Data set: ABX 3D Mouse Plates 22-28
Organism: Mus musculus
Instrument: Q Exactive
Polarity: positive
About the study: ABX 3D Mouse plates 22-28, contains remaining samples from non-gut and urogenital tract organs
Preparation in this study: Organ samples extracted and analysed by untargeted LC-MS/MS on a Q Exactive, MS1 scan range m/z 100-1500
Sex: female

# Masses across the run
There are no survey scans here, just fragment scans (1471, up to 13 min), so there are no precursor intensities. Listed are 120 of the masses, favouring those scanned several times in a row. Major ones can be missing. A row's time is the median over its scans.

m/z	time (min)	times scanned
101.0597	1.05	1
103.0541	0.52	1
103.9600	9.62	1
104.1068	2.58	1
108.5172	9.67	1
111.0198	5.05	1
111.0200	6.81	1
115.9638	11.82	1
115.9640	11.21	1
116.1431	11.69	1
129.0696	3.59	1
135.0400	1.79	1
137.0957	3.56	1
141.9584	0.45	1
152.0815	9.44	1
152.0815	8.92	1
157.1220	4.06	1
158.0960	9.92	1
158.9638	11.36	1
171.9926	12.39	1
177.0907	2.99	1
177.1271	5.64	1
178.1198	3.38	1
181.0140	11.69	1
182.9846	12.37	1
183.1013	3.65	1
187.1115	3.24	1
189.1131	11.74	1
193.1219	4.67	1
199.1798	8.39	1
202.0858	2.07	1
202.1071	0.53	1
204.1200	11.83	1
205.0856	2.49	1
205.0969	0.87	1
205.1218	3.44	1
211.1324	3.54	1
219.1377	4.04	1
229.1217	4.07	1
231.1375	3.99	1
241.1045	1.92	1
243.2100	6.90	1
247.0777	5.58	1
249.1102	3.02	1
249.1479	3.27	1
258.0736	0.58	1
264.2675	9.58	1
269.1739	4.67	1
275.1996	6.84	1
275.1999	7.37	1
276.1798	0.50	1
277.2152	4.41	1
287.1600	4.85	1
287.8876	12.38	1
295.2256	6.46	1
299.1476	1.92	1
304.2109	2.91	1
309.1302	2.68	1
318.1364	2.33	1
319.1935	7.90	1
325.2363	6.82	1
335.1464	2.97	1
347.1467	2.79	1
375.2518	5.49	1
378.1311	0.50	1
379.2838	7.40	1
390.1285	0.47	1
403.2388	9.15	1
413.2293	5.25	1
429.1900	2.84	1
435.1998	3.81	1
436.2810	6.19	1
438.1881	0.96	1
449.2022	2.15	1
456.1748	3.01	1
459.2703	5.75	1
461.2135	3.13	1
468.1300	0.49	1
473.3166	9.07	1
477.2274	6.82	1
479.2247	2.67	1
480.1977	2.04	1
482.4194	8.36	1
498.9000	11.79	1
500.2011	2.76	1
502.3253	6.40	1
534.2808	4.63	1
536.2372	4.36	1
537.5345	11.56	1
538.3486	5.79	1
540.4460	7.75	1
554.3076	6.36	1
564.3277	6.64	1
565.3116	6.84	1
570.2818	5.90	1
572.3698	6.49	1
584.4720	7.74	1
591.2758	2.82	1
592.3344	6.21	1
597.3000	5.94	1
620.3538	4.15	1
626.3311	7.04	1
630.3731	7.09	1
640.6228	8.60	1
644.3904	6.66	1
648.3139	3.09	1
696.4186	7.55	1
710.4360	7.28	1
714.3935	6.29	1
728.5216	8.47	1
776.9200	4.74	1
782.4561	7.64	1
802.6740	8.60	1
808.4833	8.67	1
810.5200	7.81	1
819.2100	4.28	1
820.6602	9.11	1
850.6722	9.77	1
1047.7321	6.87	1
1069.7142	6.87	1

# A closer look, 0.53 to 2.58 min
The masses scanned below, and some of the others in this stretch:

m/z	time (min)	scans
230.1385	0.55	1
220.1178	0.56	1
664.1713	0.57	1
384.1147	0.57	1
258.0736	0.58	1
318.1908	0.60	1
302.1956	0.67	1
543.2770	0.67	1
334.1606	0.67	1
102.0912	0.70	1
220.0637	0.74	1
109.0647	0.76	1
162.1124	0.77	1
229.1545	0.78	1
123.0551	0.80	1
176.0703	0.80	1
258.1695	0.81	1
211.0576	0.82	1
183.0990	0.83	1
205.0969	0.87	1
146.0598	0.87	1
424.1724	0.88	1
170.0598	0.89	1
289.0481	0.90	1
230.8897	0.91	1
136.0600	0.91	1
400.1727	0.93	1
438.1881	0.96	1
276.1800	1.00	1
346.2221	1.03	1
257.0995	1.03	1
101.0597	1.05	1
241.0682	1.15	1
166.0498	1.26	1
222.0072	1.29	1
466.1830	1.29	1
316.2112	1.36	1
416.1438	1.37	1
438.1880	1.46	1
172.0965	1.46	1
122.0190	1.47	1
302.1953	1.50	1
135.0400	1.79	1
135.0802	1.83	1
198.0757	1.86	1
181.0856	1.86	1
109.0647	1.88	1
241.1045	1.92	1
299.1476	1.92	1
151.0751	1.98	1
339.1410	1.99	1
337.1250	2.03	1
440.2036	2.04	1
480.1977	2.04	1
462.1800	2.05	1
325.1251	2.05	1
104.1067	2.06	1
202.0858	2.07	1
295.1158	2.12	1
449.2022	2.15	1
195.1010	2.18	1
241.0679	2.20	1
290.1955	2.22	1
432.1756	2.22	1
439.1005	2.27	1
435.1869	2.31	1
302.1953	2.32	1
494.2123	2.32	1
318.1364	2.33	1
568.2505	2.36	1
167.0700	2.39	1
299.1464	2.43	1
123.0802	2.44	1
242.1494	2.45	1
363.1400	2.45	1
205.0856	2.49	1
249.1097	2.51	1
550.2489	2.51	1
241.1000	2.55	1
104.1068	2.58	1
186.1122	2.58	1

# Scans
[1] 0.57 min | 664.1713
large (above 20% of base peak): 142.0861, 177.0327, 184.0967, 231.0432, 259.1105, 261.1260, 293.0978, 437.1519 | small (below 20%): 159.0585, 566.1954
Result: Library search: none. Formula: undetermined. Losses from the precursor: H3PO4 to 566.1954. By mass alone: 142.0861 C7H12NO2+.

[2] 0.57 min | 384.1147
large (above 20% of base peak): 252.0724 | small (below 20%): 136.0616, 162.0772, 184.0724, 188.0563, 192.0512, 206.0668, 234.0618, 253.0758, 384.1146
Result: Level 2: S-N6-succinyladenosine | C14H17N5O8 | [M+H]+ | n1(C2OC(CO)C(O)C2O)cnc2c(NC(CC(=O)O)C(=O)O)ncnc21.
Peak assignments: m/z 384.1146 C14H18N5O8+ precursor | m/z 252.0724 C9H10N5O4+ | m/z 234.0618 C9H8N5O3+ | m/z 206.0668 C8H8N5O2+ | m/z 192.0512 C7H6N5O2+ | m/z 188.0563 C8H6N5O+ | m/z 162.0772 C7H8N5+ | m/z 136.0616 C5H6N5+ protonated adenine

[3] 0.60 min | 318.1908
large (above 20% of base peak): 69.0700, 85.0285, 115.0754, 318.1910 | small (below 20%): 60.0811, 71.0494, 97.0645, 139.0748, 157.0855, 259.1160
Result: [M+H]+ of CAR 8:1;O2, C15H27NO6 (rule-based lipid annotation). Only the carbons, unsaturation and extra oxygens of the chain are known.
Peak assignments: m/z 318.1910 C15H28NO6+ precursor | m/z 157.0855 C8H13O3+ | m/z 139.0748 C8H11O2+ | m/z 115.0754 C6H11O2+ | m/z 97.0645 C6H9O+ | m/z 85.0285 C4H5O2+ | m/z 71.0494 C4H7O+ | m/z 69.0700 C5H9+ | m/z 60.0811 C3H10N+

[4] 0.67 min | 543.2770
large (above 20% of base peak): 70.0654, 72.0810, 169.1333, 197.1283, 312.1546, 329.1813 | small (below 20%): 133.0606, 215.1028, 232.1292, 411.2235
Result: Likely formula C23H38N6O9 ([M+H]+, ion C23H39N6O9+). (p = 1.00).
Peak assignments: m/z 411.2235 C19H31N4O6+ | m/z 312.1546 C14H22N3O5+ | m/z 232.1292 C9H18N3O4+ | m/z 197.1283 C10H17N2O2+ | m/z 169.1333 C9H17N2O+ | m/z 133.0606 C4H9N2O3+ | m/z 72.0810 C4H10N+ | m/z 70.0654 C4H8N+
Candidates for C23H38N6O9 [M+H]+, with the chance of each: CC(C)C(N)C(=O)NC(CC(=O)O)C(=O)N1CCCC1C(=O)NC(C(=O)NC(CC(N)=O)C(=O)O)C(C)C (in silico) (0.20) | none of these (0.80)

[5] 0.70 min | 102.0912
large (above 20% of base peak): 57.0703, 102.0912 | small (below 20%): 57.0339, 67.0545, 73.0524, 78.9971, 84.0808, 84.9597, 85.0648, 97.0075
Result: Composition C5H12NO+; not identified further. May be an in-source fragment. (p = 1.00).
Peak assignments: m/z 102.0912 C5H12NO+ precursor | m/z 85.0648 C5H9O+ loss of NH3 | m/z 84.0808 C5H10N+ loss of H2O | m/z 67.0545 C5H7+ loss of H2O + NH3 | m/z 57.0703 C4H9+ loss of CH3NO | m/z 57.0339 C3H5O+ loss of C2H7N

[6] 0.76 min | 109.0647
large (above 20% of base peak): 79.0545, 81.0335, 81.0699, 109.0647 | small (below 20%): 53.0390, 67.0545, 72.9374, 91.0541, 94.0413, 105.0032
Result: Likely formula C7H8O ([M+H]+, ion C7H9O+). (p = 0.82).
Peak assignments: m/z 109.0647 C7H9O+ precursor | m/z 94.0413 C6H6O+• | m/z 91.0541 C7H7+ loss of H2O | m/z 81.0699 C6H9+ loss of CO | m/z 81.0335 C5H5O+ loss of C2H4 | m/z 79.0545 C6H7+ loss of CH2O | m/z 67.0545 C5H7+ loss of C2H2O | m/z 53.0390 C4H5+ loss of C3H4O

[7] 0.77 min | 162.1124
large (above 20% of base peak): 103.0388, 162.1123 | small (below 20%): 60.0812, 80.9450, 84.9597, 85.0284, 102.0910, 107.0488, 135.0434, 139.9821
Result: Composition C7H16NO3+; not identified further. (p = 1.00).
Peak assignments: m/z 162.1123 C7H16NO3+ precursor | m/z 103.0388 C4H7O3+ loss of C3H9N | m/z 102.0910 C5H12NO+ loss of C2H4O2 | m/z 85.0284 C4H5O2+ | m/z 60.0812 C3H10N+

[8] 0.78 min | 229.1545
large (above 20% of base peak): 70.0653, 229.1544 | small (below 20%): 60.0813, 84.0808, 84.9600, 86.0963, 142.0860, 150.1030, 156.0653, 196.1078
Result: Composition C11H21N2O3+; not identified further. (p = 0.95).
Peak assignments: m/z 229.1544 C11H21N2O3+ precursor | m/z 156.0653 C7H10NO3+ loss of C4H11N | m/z 142.0860 C7H12NO2+ loss of C4H9NO | m/z 86.0963 C5H12N+ | m/z 84.0808 C5H10N+ | m/z 70.0653 C4H8N+ | m/z 60.0813 C3H10N+

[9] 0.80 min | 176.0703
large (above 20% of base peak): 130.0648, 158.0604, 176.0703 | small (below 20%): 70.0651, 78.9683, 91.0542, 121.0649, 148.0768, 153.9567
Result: Likely formula C10H9NO2 ([M+H]+, ion C10H10NO2+). (p = 0.94).
Peak assignments: m/z 176.0703 C10H10NO2+ precursor | m/z 158.0604 C10H8NO+ loss of H2O | m/z 130.0648 C9H8N+ loss of CH2O2 | m/z 121.0649 C8H9O+ loss of C2HNO | m/z 91.0542 C7H7+ loss of C3H3NO2

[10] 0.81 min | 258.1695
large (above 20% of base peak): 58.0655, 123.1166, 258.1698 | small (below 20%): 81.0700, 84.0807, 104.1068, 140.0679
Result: Likely formula C13H23NO4 ([M+H]+, ion C13H24NO4+). (p = 0.98).
Peak assignments: m/z 258.1698 C13H24NO4+ precursor | m/z 123.1166 C9H15+ | m/z 104.1068 C5H14NO+ | m/z 84.0807 C5H10N+ | m/z 81.0700 C6H9+ | m/z 58.0655 C3H8N+
Candidates for C13H23NO4 [M+H]+, with the chance of each: 4-oxo-4-(2,2,6,6-tetramethylpiperidin-4-yl)oxybutanoic acid, CC1(C)CC(OC(=O)CCC(=O)O)CC(C)(C)N1 (0.39) | COC(=O)CC(=O)OC1CC(C)(C)NC(C)(C)C1 (0.07) | none of these (0.54)

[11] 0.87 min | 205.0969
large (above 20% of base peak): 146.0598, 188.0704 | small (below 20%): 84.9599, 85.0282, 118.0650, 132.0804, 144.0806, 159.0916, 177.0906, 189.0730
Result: C11H12N2O2, seen as [M+H]+. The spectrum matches Tryptophan, c1(CC(N)C(=O)O)c[nH]c2ccccc12 (MSI level 2). The spectrum does not separate it from O=C(O)CNCc1c[nH]c2ccccc12.
Peak assignments: m/z 188.0704 C11H10NO2+ loss of NH3 | m/z 159.0916 C10H11N2+ loss of CH2O2 | m/z 146.0598 C9H8NO+ loss of C2H5NO | m/z 144.0806 C10H10N+ loss of CH3NO2 | m/z 132.0804 C9H10N+ loss of C2H3NO2 | m/z 118.0650 C8H8N+ loss of C3H5NO2

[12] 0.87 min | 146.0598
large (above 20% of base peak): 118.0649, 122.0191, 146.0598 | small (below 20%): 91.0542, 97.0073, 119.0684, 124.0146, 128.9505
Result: Composition C9H8NO+; not identified further. (p = 1.00). Class: Indoles and derivatives. May be an in-source fragment.
Peak assignments: m/z 146.0598 C9H8NO+ precursor | m/z 118.0649 C8H8N+ loss of CO | m/z 91.0542 C7H7+ loss of C2HNO

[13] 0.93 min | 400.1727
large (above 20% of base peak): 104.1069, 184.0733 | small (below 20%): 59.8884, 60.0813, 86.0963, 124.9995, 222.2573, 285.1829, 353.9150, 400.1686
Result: Tentatively the lipid LPC 7:1;O2 (C15H30NO9P, [M+H]+). (p = 0.70).
Peak assignments: m/z 400.1686 C15H31NO9P+ precursor | m/z 285.1829 C12H30O5P+ | m/z 184.0733 C5H15NO4P+ | m/z 124.9995 C2H6O4P+ | m/z 104.1069 C5H14NO+ | m/z 86.0963 C5H12N+ | m/z 60.0813 C3H10N+

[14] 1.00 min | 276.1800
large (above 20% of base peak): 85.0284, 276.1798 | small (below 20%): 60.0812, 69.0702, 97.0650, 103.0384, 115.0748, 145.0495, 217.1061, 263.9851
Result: Fragments are those of a acylcarnitine. Mass fits CAR 6:0;O, C13H25NO5, as [M+H]+. Only the carbons, unsaturation and extra oxygens of the chain are known.
Peak assignments: m/z 276.1798 C13H26NO5+ precursor | m/z 217.1061 C10H17O5+ loss of C3H9N | m/z 145.0495 C6H9O4+ | m/z 115.0748 C6H11O2+ | m/z 85.0284 C4H5O2+ | m/z 60.0812 C3H10N+

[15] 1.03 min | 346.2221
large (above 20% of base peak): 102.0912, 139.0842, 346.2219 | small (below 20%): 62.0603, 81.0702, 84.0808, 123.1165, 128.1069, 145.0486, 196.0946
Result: Likely formula C17H31NO6 ([M+H]+, ion C17H32NO6+). (p = 0.96).
Peak assignments: m/z 346.2219 C17H32NO6+ precursor | m/z 123.1165 C9H15+ | m/z 102.0912 C5H12NO+ | m/z 81.0702 C6H9+
Candidates for C17H31NO6 [M+H]+, with the chance of each: CC1(C)CC(OC(=O)CCC(=O)OCCO)CC(C)(C)N1CCO (in silico) (0.16) | CC1(C)CC(OCCOC(=O)CCC(=O)O)CC(C)(C)N1CCO (in silico) (0.05) | none of these (0.79)

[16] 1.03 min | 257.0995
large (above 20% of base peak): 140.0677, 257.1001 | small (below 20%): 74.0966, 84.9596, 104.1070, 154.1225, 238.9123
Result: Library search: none. Formula: undetermined. By mass alone: 104.1070 C5H14NO+, 74.0966 C4H12N+.

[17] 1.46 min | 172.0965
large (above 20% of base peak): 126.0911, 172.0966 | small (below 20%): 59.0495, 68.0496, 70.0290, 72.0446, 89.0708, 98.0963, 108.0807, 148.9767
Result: Composition C8H14NO3+; not identified further. (p = 1.00).
Peak assignments: m/z 172.0966 C8H14NO3+ precursor | m/z 126.0911 C7H12NO+ loss of CH2O2 | m/z 108.0807 C7H10N+ loss of CH2O2 + H2O | m/z 98.0963 C6H12N+ loss of C2H2O3 | m/z 72.0446 C3H6NO+ | m/z 70.0290 C3H4NO+ | m/z 68.0496 C4H6N+ | m/z 59.0495 C3H7O+

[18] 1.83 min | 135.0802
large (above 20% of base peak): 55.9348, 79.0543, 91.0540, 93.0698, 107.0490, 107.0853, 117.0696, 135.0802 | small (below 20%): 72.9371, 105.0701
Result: Composition C9H11O+; not identified further. (p = 1.00).
Peak assignments: m/z 135.0802 C9H11O+ precursor | m/z 117.0696 C9H9+ loss of H2O | m/z 107.0853 C8H11+ loss of CO | m/z 107.0490 C7H7O+ loss of C2H4 | m/z 105.0701 C8H9+ loss of CH2O | m/z 93.0698 C7H9+ loss of C2H2O | m/z 91.0540 C7H7+ loss of C2H4O | m/z 79.0543 C6H7+ loss of C3H4O

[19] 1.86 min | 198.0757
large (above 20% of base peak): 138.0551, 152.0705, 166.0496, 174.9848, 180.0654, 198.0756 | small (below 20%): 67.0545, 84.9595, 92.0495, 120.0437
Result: Likely formula C9H11NO4 ([M+H]+, ion C9H12NO4+). (p = 0.92).
Peak assignments: m/z 198.0756 C9H12NO4+ precursor | m/z 180.0654 C9H10NO3+ loss of H2O | m/z 166.0496 C8H8NO3+ loss of CH4O | m/z 152.0705 C8H10NO2+ loss of CH2O2 | m/z 138.0551 C7H8NO2+ loss of C2H4O2 | m/z 120.0437 C7H6NO+ loss of C2H6O3 | m/z 92.0495 C6H6N+ | m/z 67.0545 C5H7+

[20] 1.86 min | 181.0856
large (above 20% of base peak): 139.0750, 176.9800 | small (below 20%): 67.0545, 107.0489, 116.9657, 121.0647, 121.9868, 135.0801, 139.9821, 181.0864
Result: Likely formula C10H12O3 ([M+H]+, ion C10H13O3+). (p = 1.00).
Peak assignments: m/z 181.0864 C10H13O3+ precursor | m/z 139.0750 C8H11O2+ loss of C2H2O | m/z 135.0801 C9H11O+ loss of CH2O2 | m/z 121.0647 C8H9O+ loss of C2H4O2 | m/z 107.0489 C7H7O+ loss of C3H6O2 | m/z 67.0545 C5H7+
Candidates for C10H12O3 [M+H]+, with the chance of each: COc1ccc(C(C)=O)cc1OC (0.05) | Anisyl acetate, COc1ccc(COC(C)=O)cc1 (0.05) | none of these (0.90)

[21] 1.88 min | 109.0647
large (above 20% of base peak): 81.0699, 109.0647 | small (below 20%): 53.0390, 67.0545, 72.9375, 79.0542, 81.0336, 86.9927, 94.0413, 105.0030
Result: Likely formula C7H8O ([M+H]+, ion C7H9O+). (p = 0.82).
Peak assignments: m/z 109.0647 C7H9O+ precursor | m/z 94.0413 C6H6O+• | m/z 81.0699 C6H9+ loss of CO | m/z 81.0336 C5H5O+ loss of C2H4 | m/z 79.0542 C6H7+ loss of CH2O | m/z 67.0545 C5H7+ loss of C2H2O | m/z 53.0390 C4H5+ loss of C3H4O

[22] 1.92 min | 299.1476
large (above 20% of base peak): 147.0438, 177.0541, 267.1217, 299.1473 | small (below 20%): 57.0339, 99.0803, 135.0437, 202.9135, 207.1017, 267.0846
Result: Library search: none. Ranked ion formulas (unconfirmed): C15H23O6+ 0.32. Losses from the precursor: CH4O to 267.1217. By mass alone: 99.0803 C6H11O+, 57.0339 C3H5O+.

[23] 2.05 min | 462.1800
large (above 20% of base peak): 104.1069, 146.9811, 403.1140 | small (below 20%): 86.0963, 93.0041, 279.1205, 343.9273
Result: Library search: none. Formula: undetermined. By mass alone: 104.1069 C5H14NO+, 86.0963 C5H12N+.

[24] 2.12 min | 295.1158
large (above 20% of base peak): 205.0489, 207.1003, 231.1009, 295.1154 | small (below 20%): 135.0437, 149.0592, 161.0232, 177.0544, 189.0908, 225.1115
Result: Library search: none. Formula: undetermined. Losses from the precursor: CH2O2 + H2O to 231.1009, C6H10O4 to 149.0592.

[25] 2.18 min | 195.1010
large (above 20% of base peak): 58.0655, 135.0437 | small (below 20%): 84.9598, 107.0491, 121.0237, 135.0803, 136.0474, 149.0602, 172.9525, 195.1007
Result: Likely formula C11H14O3 ([M+H]+, ion C11H15O3+). (p = 0.93).
Peak assignments: m/z 195.1007 C11H15O3+ precursor | m/z 135.0437 C8H7O2+ loss of C3H8O | m/z 107.0491 C7H7O+ loss of C4H8O2

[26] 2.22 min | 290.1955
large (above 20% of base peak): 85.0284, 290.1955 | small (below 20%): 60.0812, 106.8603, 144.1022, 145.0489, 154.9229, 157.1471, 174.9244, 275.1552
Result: [M+H]+ of CAR 7:0;O, C14H27NO5 (rule-based lipid annotation).
Peak assignments: m/z 290.1955 C14H28NO5+ precursor | m/z 145.0489 C6H9O4+ | m/z 144.1022 C7H14NO2+ | m/z 85.0284 C4H5O2+ | m/z 60.0812 C3H10N+

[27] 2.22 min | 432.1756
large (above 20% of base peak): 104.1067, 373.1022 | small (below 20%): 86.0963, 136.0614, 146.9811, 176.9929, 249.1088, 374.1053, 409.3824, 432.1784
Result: Composition C21H26N3O7+; not identified further. This ion alone may not settle the call. (p = 0.91).
Peak assignments: m/z 432.1784 C21H26N3O7+ precursor | m/z 373.1022 C18H17N2O7+ loss of C3H9N | m/z 104.1067 C5H14NO+ | m/z 86.0963 C5H12N+

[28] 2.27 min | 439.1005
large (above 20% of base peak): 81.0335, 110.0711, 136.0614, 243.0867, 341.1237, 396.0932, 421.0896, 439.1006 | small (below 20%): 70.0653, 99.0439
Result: Likely formula C17H19N4O8P ([M+H]+, ion C17H20N4O8P+). (p = 0.90).
Peak assignments: m/z 439.1006 C17H20N4O8P+ precursor | m/z 421.0896 C17H18N4O7P+ loss of H2O | m/z 341.1237 C17H17N4O4+ loss of H3PO4 | m/z 110.0711 C5H8N3+ | m/z 99.0439 C5H7O2+ | m/z 81.0335 C5H5O+ | m/z 70.0653 C4H8N+
Candidates, with the chance of each: Cc1cc2nc3c(O)nc(=O)nc-3n(CC(O)C(O)C3COP(=O)(O)O3)c2cc1C as [M+H]+ (0.17) | flavin mononucleotide, Cc1cc2nc3c(O)nc(=O)nc-3n(CC(O)C(O)C(O)COP(=O)(O)O)c2cc1C as [M+H-H2O]+ (0.04) | none of these (0.79)

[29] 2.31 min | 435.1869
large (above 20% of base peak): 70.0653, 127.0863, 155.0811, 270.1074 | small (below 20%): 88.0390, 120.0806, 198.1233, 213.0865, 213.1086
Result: Likely formula C20H26N4O7 ([M+H]+, ion C20H27N4O7+). (p = 0.97).
Peak assignments: m/z 270.1074 C11H16N3O5+ | m/z 213.0865 C9H13N2O4+ | m/z 198.1233 C9H16N3O2+ | m/z 155.0811 C7H11N2O2+ | m/z 127.0863 C6H11N2O+ | m/z 120.0806 C8H10N+ | m/z 70.0653 C4H8N+
Candidates for C20H26N4O7 [M+H]+, with the chance of each: NCC(=O)N1CCCC1C(=O)NC(CC(=O)O)C(=O)NC(Cc1ccccc1)C(=O)O (in silico) (0.23) | none of these (0.77)

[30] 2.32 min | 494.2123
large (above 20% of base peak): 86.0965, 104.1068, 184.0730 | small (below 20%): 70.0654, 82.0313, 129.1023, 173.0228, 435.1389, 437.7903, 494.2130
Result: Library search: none. Ranked ion formulas (unconfirmed): C23H32N3O9+ 0.35. Losses from the precursor: C3H9N to 435.1389. By mass alone: 129.1023 C6H13N2O+, 104.1068 C5H14NO+, 86.0965 C5H12N+, 70.0654 C4H8N+.

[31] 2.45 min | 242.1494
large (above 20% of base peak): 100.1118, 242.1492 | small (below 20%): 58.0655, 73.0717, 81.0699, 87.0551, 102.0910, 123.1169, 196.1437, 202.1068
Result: Best ion formula, uncertain: C11H20N3O3+. (p = 0.66).
Peak assignments: m/z 242.1492 C11H20N3O3+ precursor | m/z 196.1437 C10H18N3O+ loss of CH2O2 | m/z 123.1169 C9H15+ | m/z 102.0910 C5H12NO+ | m/z 100.1118 C6H14N+ | m/z 87.0551 C3H7N2O+ | m/z 81.0699 C6H9+ | m/z 58.0655 C3H8N+

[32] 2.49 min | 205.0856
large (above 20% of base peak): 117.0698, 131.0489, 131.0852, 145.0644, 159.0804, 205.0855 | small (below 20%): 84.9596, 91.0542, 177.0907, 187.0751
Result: Composition C12H13O3+; not identified further. (p = 1.00).
Peak assignments: m/z 205.0855 C12H13O3+ precursor | m/z 187.0751 C12H11O2+ loss of H2O | m/z 177.0907 C11H13O2+ loss of CO | m/z 159.0804 C11H11O+ loss of CH2O2 | m/z 145.0644 C10H9O+ loss of C2H4O2 | m/z 131.0852 C10H11+ loss of C2H2O3 | m/z 131.0489 C9H7O+ loss of C3H6O2 | m/z 117.0698 C9H9+ loss of C3H4O3 | m/z 91.0542 C7H7+

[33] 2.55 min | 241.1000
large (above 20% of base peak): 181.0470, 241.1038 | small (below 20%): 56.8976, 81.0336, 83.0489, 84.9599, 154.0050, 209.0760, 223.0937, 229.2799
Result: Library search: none. Formula: undetermined. By mass alone: 83.0489 C5H7O+, 81.0336 C5H5O+.

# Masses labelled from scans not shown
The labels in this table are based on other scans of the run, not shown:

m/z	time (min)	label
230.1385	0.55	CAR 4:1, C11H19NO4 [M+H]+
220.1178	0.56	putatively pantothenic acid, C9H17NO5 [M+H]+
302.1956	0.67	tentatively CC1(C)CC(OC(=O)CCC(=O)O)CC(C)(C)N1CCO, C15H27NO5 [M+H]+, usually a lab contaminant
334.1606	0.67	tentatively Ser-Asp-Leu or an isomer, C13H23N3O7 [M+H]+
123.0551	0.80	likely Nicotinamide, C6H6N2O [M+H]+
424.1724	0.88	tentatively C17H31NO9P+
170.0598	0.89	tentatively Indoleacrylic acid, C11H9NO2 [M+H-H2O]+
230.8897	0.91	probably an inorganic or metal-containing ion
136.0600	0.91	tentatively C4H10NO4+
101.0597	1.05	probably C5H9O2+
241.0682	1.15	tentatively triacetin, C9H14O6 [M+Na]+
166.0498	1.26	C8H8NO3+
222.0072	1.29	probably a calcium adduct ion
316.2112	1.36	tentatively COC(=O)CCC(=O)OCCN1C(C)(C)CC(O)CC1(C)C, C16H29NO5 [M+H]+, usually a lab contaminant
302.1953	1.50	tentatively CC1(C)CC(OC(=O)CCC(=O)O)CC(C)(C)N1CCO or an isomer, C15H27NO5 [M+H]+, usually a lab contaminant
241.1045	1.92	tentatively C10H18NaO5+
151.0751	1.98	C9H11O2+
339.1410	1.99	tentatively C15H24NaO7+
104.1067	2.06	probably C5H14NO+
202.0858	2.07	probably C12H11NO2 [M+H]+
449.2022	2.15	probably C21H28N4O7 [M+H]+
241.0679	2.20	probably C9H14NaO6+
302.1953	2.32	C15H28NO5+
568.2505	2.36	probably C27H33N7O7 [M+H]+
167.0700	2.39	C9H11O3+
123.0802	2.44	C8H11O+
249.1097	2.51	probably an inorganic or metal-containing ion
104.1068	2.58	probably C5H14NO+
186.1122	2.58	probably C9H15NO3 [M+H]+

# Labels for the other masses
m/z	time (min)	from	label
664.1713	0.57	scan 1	not assigned
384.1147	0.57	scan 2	putatively S-N6-succinyladenosine, C14H17N5O8 [M+H]+
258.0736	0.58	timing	probably [M+K]+ of the molecule that gives 220.1178 (putatively pantothenic acid)
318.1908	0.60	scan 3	CAR 8:1;O2, C15H27NO6 [M+H]+
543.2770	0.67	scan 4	probably C23H38N6O9 [M+H]+
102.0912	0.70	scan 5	C5H12NO+
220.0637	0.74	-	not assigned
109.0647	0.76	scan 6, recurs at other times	probably C7H8O [M+H]+ (perhaps background, or a peak's tail)
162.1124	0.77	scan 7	C7H16NO3+
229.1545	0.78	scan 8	C11H21N2O3+
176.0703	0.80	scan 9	probably C10H9NO2 [M+H]+
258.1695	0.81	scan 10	probably C13H23NO4 [M+H]+
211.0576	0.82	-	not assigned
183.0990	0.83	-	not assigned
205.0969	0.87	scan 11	putatively Tryptophan or an isomer, C11H12N2O2 [M+H]+
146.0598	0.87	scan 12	C9H8NO+
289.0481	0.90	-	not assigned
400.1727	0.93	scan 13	tentatively LPC 7:1;O2, C15H30NO9P [M+H]+
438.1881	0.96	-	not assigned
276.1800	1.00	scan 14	CAR 6:0;O, C13H25NO5 [M+H]+
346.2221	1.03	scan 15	probably C17H31NO6 [M+H]+
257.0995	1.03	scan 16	not assigned
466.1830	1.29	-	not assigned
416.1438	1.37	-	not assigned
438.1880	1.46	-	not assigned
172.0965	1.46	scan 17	C8H14NO3+
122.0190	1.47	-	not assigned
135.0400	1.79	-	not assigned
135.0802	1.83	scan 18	C9H11O+
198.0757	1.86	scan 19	probably C9H11NO4 [M+H]+
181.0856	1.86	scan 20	probably C10H12O3 [M+H]+
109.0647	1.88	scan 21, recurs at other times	probably C7H8O [M+H]+ (perhaps background, or a peak's tail)
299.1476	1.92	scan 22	not assigned
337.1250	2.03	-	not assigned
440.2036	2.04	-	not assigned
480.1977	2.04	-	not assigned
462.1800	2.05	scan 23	not assigned
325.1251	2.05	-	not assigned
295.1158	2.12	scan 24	not assigned
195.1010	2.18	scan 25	probably C11H14O3 [M+H]+
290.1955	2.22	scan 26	CAR 7:0;O, C14H27NO5 [M+H]+
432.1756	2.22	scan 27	probably C21H26N3O7+
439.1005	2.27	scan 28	probably C17H19N4O8P [M+H]+
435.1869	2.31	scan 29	probably C20H26N4O7 [M+H]+
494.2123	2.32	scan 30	not assigned
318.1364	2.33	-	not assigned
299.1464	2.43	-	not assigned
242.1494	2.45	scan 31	tentatively C11H20N3O3+
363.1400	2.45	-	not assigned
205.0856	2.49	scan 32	C12H13O3+
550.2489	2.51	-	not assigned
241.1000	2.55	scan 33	not assigned

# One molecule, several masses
- At 0.56 min, 2 masses probably come from one molecule, putatively pantothenic acid (C9H17NO5): 220.1178 [M+H]+ and 258.0736 [M+K]+.